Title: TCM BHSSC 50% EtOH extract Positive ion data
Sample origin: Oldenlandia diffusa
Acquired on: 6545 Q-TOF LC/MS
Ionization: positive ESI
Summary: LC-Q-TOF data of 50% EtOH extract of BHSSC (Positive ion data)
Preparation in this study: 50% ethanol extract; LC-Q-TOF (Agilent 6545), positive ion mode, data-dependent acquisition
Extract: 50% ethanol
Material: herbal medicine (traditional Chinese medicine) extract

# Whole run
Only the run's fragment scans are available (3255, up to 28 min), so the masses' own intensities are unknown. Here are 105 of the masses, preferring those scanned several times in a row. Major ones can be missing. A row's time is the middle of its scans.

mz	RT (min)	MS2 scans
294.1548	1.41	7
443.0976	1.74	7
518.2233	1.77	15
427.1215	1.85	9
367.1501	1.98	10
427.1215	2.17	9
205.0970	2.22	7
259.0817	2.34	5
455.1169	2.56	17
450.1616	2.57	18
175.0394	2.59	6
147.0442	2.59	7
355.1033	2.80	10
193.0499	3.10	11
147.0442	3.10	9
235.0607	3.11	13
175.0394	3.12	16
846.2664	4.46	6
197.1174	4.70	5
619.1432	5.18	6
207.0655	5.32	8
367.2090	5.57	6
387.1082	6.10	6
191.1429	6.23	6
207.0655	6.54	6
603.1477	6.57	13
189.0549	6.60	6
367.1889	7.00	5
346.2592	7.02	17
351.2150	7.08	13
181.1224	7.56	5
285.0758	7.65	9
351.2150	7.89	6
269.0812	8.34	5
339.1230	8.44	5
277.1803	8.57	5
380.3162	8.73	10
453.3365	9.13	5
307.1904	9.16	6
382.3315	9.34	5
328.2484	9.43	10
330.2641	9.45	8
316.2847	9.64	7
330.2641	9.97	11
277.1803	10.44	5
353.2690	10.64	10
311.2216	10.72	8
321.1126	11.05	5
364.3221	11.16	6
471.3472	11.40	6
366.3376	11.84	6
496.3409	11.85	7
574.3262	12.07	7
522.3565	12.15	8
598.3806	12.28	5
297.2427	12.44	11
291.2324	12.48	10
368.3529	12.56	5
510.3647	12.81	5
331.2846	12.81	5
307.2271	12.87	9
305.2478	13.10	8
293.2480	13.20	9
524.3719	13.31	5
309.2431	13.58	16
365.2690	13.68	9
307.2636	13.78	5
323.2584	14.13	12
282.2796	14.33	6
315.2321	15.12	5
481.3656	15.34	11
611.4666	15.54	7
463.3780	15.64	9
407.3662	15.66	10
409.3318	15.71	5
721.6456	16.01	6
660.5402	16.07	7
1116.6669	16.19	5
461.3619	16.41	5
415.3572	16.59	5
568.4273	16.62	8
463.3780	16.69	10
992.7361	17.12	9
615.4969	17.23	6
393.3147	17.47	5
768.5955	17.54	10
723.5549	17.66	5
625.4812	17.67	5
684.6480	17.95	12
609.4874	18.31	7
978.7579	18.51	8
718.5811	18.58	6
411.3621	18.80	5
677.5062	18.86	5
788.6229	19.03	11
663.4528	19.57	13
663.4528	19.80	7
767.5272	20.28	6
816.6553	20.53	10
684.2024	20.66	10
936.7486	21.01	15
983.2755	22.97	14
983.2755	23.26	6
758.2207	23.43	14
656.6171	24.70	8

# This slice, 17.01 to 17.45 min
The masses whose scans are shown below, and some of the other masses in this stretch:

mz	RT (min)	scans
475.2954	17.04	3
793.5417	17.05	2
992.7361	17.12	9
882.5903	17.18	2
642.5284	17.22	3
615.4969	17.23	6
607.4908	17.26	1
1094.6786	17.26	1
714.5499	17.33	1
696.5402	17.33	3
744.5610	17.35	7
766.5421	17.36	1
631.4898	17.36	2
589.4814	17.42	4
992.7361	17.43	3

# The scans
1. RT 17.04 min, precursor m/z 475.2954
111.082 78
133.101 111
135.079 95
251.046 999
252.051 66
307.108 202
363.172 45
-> Ion C28H44O4P+, likely [M+H]+ of C28H43O4P; structure open. Confidence 0.95. Class: Organic phosphoric acids and derivatives.
Ranked candidates for C28H43O4P [M+H]+:
  CC(C)(C)CC(C)(C)c1ccc(OP(=O)(O)Oc2ccc(C(C)(C)CC(C)(C)C)cc2)cc1: 19%
  bis(2,4-ditert-butylphenyl) hydrogen phosphate, CC(C)(C)c1ccc(OP(=O)(O)Oc2ccc(C(C)(C)C)cc2C(C)(C)C)c(C(C)(C)C)c1: 16%
  none of these: 65%
Assigned peaks:
  m/z 363.172 C20H28O4P+
  m/z 307.108 C16H20O4P+
  m/z 251.046 C12H12O4P+
  m/z 135.079 C9H11O+

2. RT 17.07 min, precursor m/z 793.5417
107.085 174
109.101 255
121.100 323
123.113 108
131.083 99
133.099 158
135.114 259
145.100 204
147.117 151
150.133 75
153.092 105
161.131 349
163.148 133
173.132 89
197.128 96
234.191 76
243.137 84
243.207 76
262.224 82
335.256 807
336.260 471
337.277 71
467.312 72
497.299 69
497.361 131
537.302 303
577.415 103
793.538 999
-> Fragments with one fitting formula: 173.132 C13H17+, 163.148 C12H19+, 147.117 C11H15+, 145.100 C11H13+, 109.101 C8H13+, 107.085 C8H11+.

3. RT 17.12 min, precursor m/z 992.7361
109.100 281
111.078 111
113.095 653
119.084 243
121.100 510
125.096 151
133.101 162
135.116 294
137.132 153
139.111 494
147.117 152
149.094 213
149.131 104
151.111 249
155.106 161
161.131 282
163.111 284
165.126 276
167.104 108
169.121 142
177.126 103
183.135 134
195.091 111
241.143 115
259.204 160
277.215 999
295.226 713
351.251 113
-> Ion formula probably C57H102NO12+.
Assigned peaks:
  m/z 351.251 C21H35O4+
  m/z 295.226 C18H31O3+
  m/z 277.215 C18H29O2+
  m/z 259.204 C18H27O+
  m/z 241.143 C13H21O4+
  m/z 177.126 C12H17O+
  m/z 169.121 C10H17O2+
  m/z 163.111 C11H15O+
  m/z 161.131 C12H17+
  m/z 155.106 C9H15O2+
  m/z 151.111 C10H15O+
  m/z 149.131 C11H17+
  m/z 147.117 C11H15+
  m/z 139.111 C9H15O+
  m/z 137.132 C10H17+
  m/z 135.116 C10H15+
  m/z 125.096 C8H13O+
  m/z 119.084 C9H11+
  m/z 113.095 C7H13O+
  m/z 109.100 C8H13+

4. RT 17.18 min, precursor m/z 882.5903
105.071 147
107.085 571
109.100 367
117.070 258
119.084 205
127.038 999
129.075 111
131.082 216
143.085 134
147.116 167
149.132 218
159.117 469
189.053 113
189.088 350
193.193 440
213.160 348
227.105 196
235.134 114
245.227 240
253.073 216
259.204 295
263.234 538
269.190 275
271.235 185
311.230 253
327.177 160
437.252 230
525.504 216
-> Fragments with one fitting formula: 159.117 C12H15+, 149.132 C11H17+, 147.116 C11H15+, 143.085 C11H11+, 117.070 C9H9+, 109.100 C8H13+, 107.085 C8H11+.

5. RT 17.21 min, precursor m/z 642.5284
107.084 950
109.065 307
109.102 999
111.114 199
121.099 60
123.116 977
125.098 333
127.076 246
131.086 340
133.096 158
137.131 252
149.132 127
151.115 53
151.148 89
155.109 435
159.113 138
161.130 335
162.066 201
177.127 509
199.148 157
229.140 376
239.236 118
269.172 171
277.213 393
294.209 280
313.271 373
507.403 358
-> Ion formula probably C37H72NO7+. Confidence 0.58.
Ranked candidates for C37H68O7 [M+NH4]+:
  Squamoxinone, CCCCCCCCCCCCC(O)C1CCC(C(O)CCCCCC(O)CCCCCCC2CC(CC(C)=O)C(=O)O2)O1: 4%
  Rollinecin a, CCCCCCCCCCCCC(O)C1CCC(C(O)CCC(O)CCCCCCCCCC(O)CC2=CC(C)OC2=O)O1: 3%
  Annomontacin, CCCCCCCCCCCCC(O)C1CCC(C(O)CCCCCCC(O)CCCCCC(O)CC2=CC(C)OC2=O)O1: 3%
  none of these: 90%
Assigned peaks:
  m/z 313.271 C19H37O3+
  m/z 269.172 C15H25O4+
  m/z 239.236 C16H31O+
  m/z 199.148 C15H19+
  m/z 177.127 C12H17O+
  m/z 151.148 C11H19+
  m/z 149.132 C11H17+
  m/z 137.131 C10H17+
  m/z 131.086 C10H11+
  m/z 127.076 C7H11O2+
  m/z 123.116 C9H15+
  m/z 109.102 C8H13+
  m/z 109.065 C7H9O+

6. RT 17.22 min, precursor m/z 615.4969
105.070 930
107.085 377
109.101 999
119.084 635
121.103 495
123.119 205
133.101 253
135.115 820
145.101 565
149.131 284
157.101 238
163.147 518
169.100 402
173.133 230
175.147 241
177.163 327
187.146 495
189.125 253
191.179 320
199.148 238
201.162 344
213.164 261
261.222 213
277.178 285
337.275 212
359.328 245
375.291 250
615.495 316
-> Ion formula probably C39H67O5+. Confidence 0.68.
Assigned peaks:
  m/z 615.495 C39H67O5+ (precursor)
  m/z 359.328 C25H43O+
  m/z 277.178 C17H25O3+
  m/z 213.164 C16H21+
  m/z 201.162 C15H21+
  m/z 199.148 C15H19+
  m/z 191.179 C14H23+
  m/z 187.146 C14H19+
  m/z 177.163 C13H21+
  m/z 175.147 C13H19+
  m/z 173.133 C13H17+
  m/z 163.147 C12H19+
  m/z 157.101 C12H13+
  m/z 149.131 C11H17+
  m/z 145.101 C11H13+
  m/z 109.101 C8H13+
  m/z 107.085 C8H11+
  m/z 105.070 C8H9+

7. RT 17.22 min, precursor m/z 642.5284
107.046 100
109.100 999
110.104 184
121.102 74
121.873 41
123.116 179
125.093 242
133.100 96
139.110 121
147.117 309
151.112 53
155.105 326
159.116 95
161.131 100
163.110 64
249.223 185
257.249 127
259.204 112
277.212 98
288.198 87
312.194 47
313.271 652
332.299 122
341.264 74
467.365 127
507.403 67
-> Fragments with one fitting formula: 161.131 C12H17+, 159.116 C12H15+, 151.112 C10H15O+, 147.117 C11H15+, 123.116 C9H15+.

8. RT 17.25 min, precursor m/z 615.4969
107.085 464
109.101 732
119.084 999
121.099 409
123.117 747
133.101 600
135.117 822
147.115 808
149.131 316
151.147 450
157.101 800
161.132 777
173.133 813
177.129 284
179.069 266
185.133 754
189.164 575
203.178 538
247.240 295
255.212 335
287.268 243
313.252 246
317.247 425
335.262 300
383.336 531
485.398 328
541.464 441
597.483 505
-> Ion formula probably C39H67O5+. Confidence 0.81.
Assigned peaks:
  m/z 597.483 C39H65O4+ (loss of H2O)
  m/z 485.398 C32H53O3+
  m/z 317.247 C21H33O2+
  m/z 313.252 C22H33O+
  m/z 247.240 C18H31+
  m/z 203.178 C15H23+
  m/z 189.164 C14H21+
  m/z 179.069 C10H11O3+
  m/z 173.133 C13H17+
  m/z 161.132 C12H17+
  m/z 157.101 C12H13+
  m/z 151.147 C11H19+
  m/z 135.117 C10H15+
  m/z 123.117 C9H15+
  m/z 119.084 C9H11+
  m/z 109.101 C8H13+
  m/z 107.085 C8H11+

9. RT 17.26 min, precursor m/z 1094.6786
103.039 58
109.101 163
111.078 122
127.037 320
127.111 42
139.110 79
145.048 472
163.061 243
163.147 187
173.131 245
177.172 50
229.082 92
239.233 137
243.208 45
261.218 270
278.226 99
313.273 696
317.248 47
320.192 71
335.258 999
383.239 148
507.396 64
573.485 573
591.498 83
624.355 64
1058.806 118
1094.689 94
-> Fragments with one fitting formula: 163.147 C12H19+, 109.101 C8H13+, 103.039 C4H7O3+.

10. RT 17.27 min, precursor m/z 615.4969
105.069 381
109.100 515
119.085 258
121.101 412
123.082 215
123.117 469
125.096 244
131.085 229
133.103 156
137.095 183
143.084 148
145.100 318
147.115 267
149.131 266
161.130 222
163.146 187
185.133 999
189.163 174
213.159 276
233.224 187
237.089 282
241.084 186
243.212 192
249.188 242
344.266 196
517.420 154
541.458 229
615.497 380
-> Ion formula probably C39H67O5+. Confidence 0.58.
Assigned peaks:
  m/z 615.497 C39H67O5+ (precursor)
  m/z 541.458 C36H61O3+ (loss of C3H6O2)
  m/z 241.084 C15H13O3+
  m/z 237.089 C16H13O2+
  m/z 189.163 C14H21+
  m/z 185.133 C14H17+
  m/z 149.131 C11H17+
  m/z 143.084 C11H11+
  m/z 137.095 C9H13O+
  m/z 131.085 C10H11+
  m/z 125.096 C8H13O+
  m/z 123.117 C9H15+
  m/z 119.085 C9H11+
  m/z 109.100 C8H13+
  m/z 105.069 C8H9+

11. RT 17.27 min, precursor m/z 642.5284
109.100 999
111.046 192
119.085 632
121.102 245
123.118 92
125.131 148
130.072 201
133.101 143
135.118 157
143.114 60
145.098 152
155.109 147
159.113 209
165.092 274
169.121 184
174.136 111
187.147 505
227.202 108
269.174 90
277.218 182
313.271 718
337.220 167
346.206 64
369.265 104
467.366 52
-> Ion formula probably C37H72NO7+. Confidence 0.61.
Ranked candidates for C37H68O7 [M+NH4]+:
  Squamoxinone, CCCCCCCCCCCCC(O)C1CCC(C(O)CCCCCC(O)CCCCCCC2CC(CC(C)=O)C(=O)O2)O1: 11%
  Rollinecin a, CCCCCCCCCCCCC(O)C1CCC(C(O)CCC(O)CCCCCCCCCC(O)CC2=CC(C)OC2=O)O1: 6%
  annoglacin B, CCCCCCCCCCCCC(O)C1CCC(C(O)CCCCC(O)CCCCCCCC(O)CC2=CC(C)OC2=O)O1: 5%
  none of these: 78%
Assigned peaks:
  m/z 337.220 C16H33O7+
  m/z 313.271 C19H37O3+
  m/z 269.174 C15H25O4+
  m/z 187.147 C14H19+
  m/z 169.121 C10H17O2+
  m/z 119.085 C9H11+
  m/z 109.100 C8H13+

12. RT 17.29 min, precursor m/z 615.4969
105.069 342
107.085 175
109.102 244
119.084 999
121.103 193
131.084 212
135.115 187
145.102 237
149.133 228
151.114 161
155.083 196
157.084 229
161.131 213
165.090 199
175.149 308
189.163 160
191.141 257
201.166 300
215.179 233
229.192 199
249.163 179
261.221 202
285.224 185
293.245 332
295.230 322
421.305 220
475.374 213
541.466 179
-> Ion formula probably C39H67O5+.

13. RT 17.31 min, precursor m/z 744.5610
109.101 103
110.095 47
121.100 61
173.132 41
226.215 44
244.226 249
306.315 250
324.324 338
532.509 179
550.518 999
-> Ion C41H78NO10+, likely [M+H]+ of C41H77NO10; structure open. Confidence 0.90. Class: Sphingolipids.
Ranked candidates for C41H77NO10 [M+H]+:
  CCCCCCCCCCCCC(O)C(=O)NC(COC1OC(C(=O)O)C(O)C(O)C1O)C(O)CCCCCCCCCC1CC1CCCCCC: 50%
  none of these: 50%
Assigned peaks:
  m/z 550.518 C35H68NO3+
  m/z 532.509 C35H66NO2+
  m/z 324.324 C21H42NO+
  m/z 306.315 C21H40N+
  m/z 244.226 C14H30NO2+
  m/z 226.215 C14H28NO+
  m/z 173.132 C13H17+
  m/z 109.101 C8H13+

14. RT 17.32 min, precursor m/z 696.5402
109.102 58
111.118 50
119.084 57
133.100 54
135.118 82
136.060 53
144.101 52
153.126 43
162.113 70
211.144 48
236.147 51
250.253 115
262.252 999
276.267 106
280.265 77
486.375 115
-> Level 3: C40H73NO8 | [M+H]+ | HexCer 18:2;O2/16:1 or isomer. Belongs to hexosylceramide.
Assigned peaks:
  m/z 262.252 C18H32N+
  m/z 250.253 C17H32N+
  m/z 109.102 C8H13+

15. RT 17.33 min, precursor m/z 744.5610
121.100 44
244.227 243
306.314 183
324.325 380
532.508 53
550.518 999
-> Ion C41H78NO10+, likely [M+H]+ of C41H77NO10; structure open. Confidence 0.90. Class: Sphingolipids.
Ranked candidates for C41H77NO10 [M+H]+:
  CCCCCCCCCCCCC(O)C(=O)NC(COC1OC(C(=O)O)C(O)C(O)C1O)C(O)CCCCCCCCCC1CC1CCCCCC: 50%
  none of these: 50%
Assigned peaks:
  m/z 550.518 C35H68NO3+
  m/z 532.508 C35H66NO2+
  m/z 324.325 C21H42NO+
  m/z 306.314 C21H40N+
  m/z 244.227 C14H30NO2+

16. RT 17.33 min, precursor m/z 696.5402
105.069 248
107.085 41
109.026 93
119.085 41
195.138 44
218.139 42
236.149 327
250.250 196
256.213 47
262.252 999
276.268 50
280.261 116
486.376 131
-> The ion is C40H74NO8+. Confidence 0.99. Class: Sphingolipids.
Assigned peaks:
  m/z 486.376 C27H52NO6+
  m/z 276.268 C19H34N+
  m/z 262.252 C18H32N+
  m/z 236.149 C10H22NO5+
  m/z 218.139 C10H20NO4+
  m/z 195.138 C12H19O2+
  m/z 119.085 C9H11+
  m/z 107.085 C8H11+
  m/z 105.069 C8H9+

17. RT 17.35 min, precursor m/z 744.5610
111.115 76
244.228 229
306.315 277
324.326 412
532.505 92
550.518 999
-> Ion C41H78NO10+, likely [M+H]+ of C41H77NO10; structure open. Confidence 0.90. Class: Sphingolipids.
Ranked candidates for C41H77NO10 [M+H]+:
  CCCCCCCCCCCCC(O)C(=O)NC(COC1OC(C(=O)O)C(O)C(O)C1O)C(O)CCCCCCCCCC1CC1CCCCCC: 50%
  none of these: 50%
Assigned peaks:
  m/z 550.518 C35H68NO3+
  m/z 532.505 C35H66NO2+
  m/z 324.326 C21H42NO+
  m/z 306.315 C21H40N+
  m/z 244.228 C14H30NO2+

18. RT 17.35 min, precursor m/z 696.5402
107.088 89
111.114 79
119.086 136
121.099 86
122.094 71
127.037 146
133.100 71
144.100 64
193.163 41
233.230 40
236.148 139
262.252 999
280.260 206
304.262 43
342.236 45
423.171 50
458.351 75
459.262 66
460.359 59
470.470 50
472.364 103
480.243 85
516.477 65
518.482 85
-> The ion is C40H74NO8+. Confidence 1.00. Class: Sphingolipids.
Assigned peaks:
  m/z 516.477 C34H62NO2+
  m/z 472.364 C26H50NO6+
  m/z 470.470 C33H60N+
  m/z 304.262 C20H34NO+
  m/z 262.252 C18H32N+
  m/z 236.148 C10H22NO5+
  m/z 119.086 C9H11+

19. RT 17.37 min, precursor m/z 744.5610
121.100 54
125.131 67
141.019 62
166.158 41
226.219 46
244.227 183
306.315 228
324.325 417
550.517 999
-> Ion C41H78NO10+, likely [M+H]+ of C41H77NO10; structure open. Confidence 0.89. Class: Sphingolipids.
Ranked candidates for C41H77NO10 [M+H]+:
  CCCCCCCCCCCCC(O)C(=O)NC(COC1OC(C(=O)O)C(O)C(O)C1O)C(O)CCCCCCCCCC1CC1CCCCCC: 50%
  none of these: 50%
Assigned peaks:
  m/z 550.517 C35H68NO3+
  m/z 324.325 C21H42NO+
  m/z 306.315 C21H40N+
  m/z 244.227 C14H30NO2+
  m/z 166.158 C11H20N+
  m/z 141.019 C6H5O4+

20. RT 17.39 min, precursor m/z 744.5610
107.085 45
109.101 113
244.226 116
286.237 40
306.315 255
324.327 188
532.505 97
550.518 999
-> Ion C41H78NO10+, likely [M+H]+ of C41H77NO10; structure open. Confidence 0.89. Class: Sphingolipids.
Ranked candidates for C41H77NO10 [M+H]+:
  CCCCCCCCCCCCC(O)C(=O)NC(COC1OC(C(=O)O)C(O)C(O)C1O)C(O)CCCCCCCCCC1CC1CCCCCC: 50%
  none of these: 50%
Assigned peaks:
  m/z 550.518 C35H68NO3+
  m/z 532.505 C35H66NO2+
  m/z 306.315 C21H40N+
  m/z 286.237 C16H32NO3+
  m/z 244.226 C14H30NO2+
  m/z 109.101 C8H13+
  m/z 107.085 C8H11+

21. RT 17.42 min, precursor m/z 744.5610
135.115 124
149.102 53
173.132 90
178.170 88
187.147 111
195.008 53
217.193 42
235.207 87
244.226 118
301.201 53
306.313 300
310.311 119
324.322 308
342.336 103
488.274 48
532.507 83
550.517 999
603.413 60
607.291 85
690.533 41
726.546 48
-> The ion is C41H78NO10+. Confidence 0.97. Class: Sphingolipids.
Assigned peaks:
  m/z 726.546 C41H76NO9+ (loss of H2O)
  m/z 550.517 C35H68NO3+
  m/z 532.507 C35H66NO2+
  m/z 342.336 C21H44NO2+
  m/z 310.311 C20H40NO+
  m/z 306.313 C21H40N+
  m/z 301.201 C16H29O5+
  m/z 244.226 C14H30NO2+
  m/z 217.193 C16H25+
  m/z 187.147 C14H19+
  m/z 173.132 C13H17+

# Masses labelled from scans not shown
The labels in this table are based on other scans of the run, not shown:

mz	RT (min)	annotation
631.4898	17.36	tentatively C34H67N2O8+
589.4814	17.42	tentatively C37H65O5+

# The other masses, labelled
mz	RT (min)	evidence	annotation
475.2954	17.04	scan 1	probably C28H43O4P [M+H]+
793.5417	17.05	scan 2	no label
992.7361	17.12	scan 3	tentatively C57H102NO12+
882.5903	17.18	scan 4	no label
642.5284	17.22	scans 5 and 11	tentatively C37H72NO7+
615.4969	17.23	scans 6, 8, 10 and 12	tentatively C39H67O5+
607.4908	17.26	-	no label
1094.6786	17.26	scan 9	no label
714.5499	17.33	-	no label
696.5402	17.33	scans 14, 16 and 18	tentatively HexCer 18:2;O2/16:1 or an isomer, C40H73NO8 [M+H]+
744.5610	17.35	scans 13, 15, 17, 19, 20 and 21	probably C41H77NO10 [M+H]+
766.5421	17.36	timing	probably [M+Na]+ of the molecule that gives 744.5610 (C41H77NO10)
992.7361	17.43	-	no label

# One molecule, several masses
- At 17.35 min, 2 masses probably come from one molecule, C41H77NO10: 744.5610 [M+H]+ and 766.5421 [M+Na]+.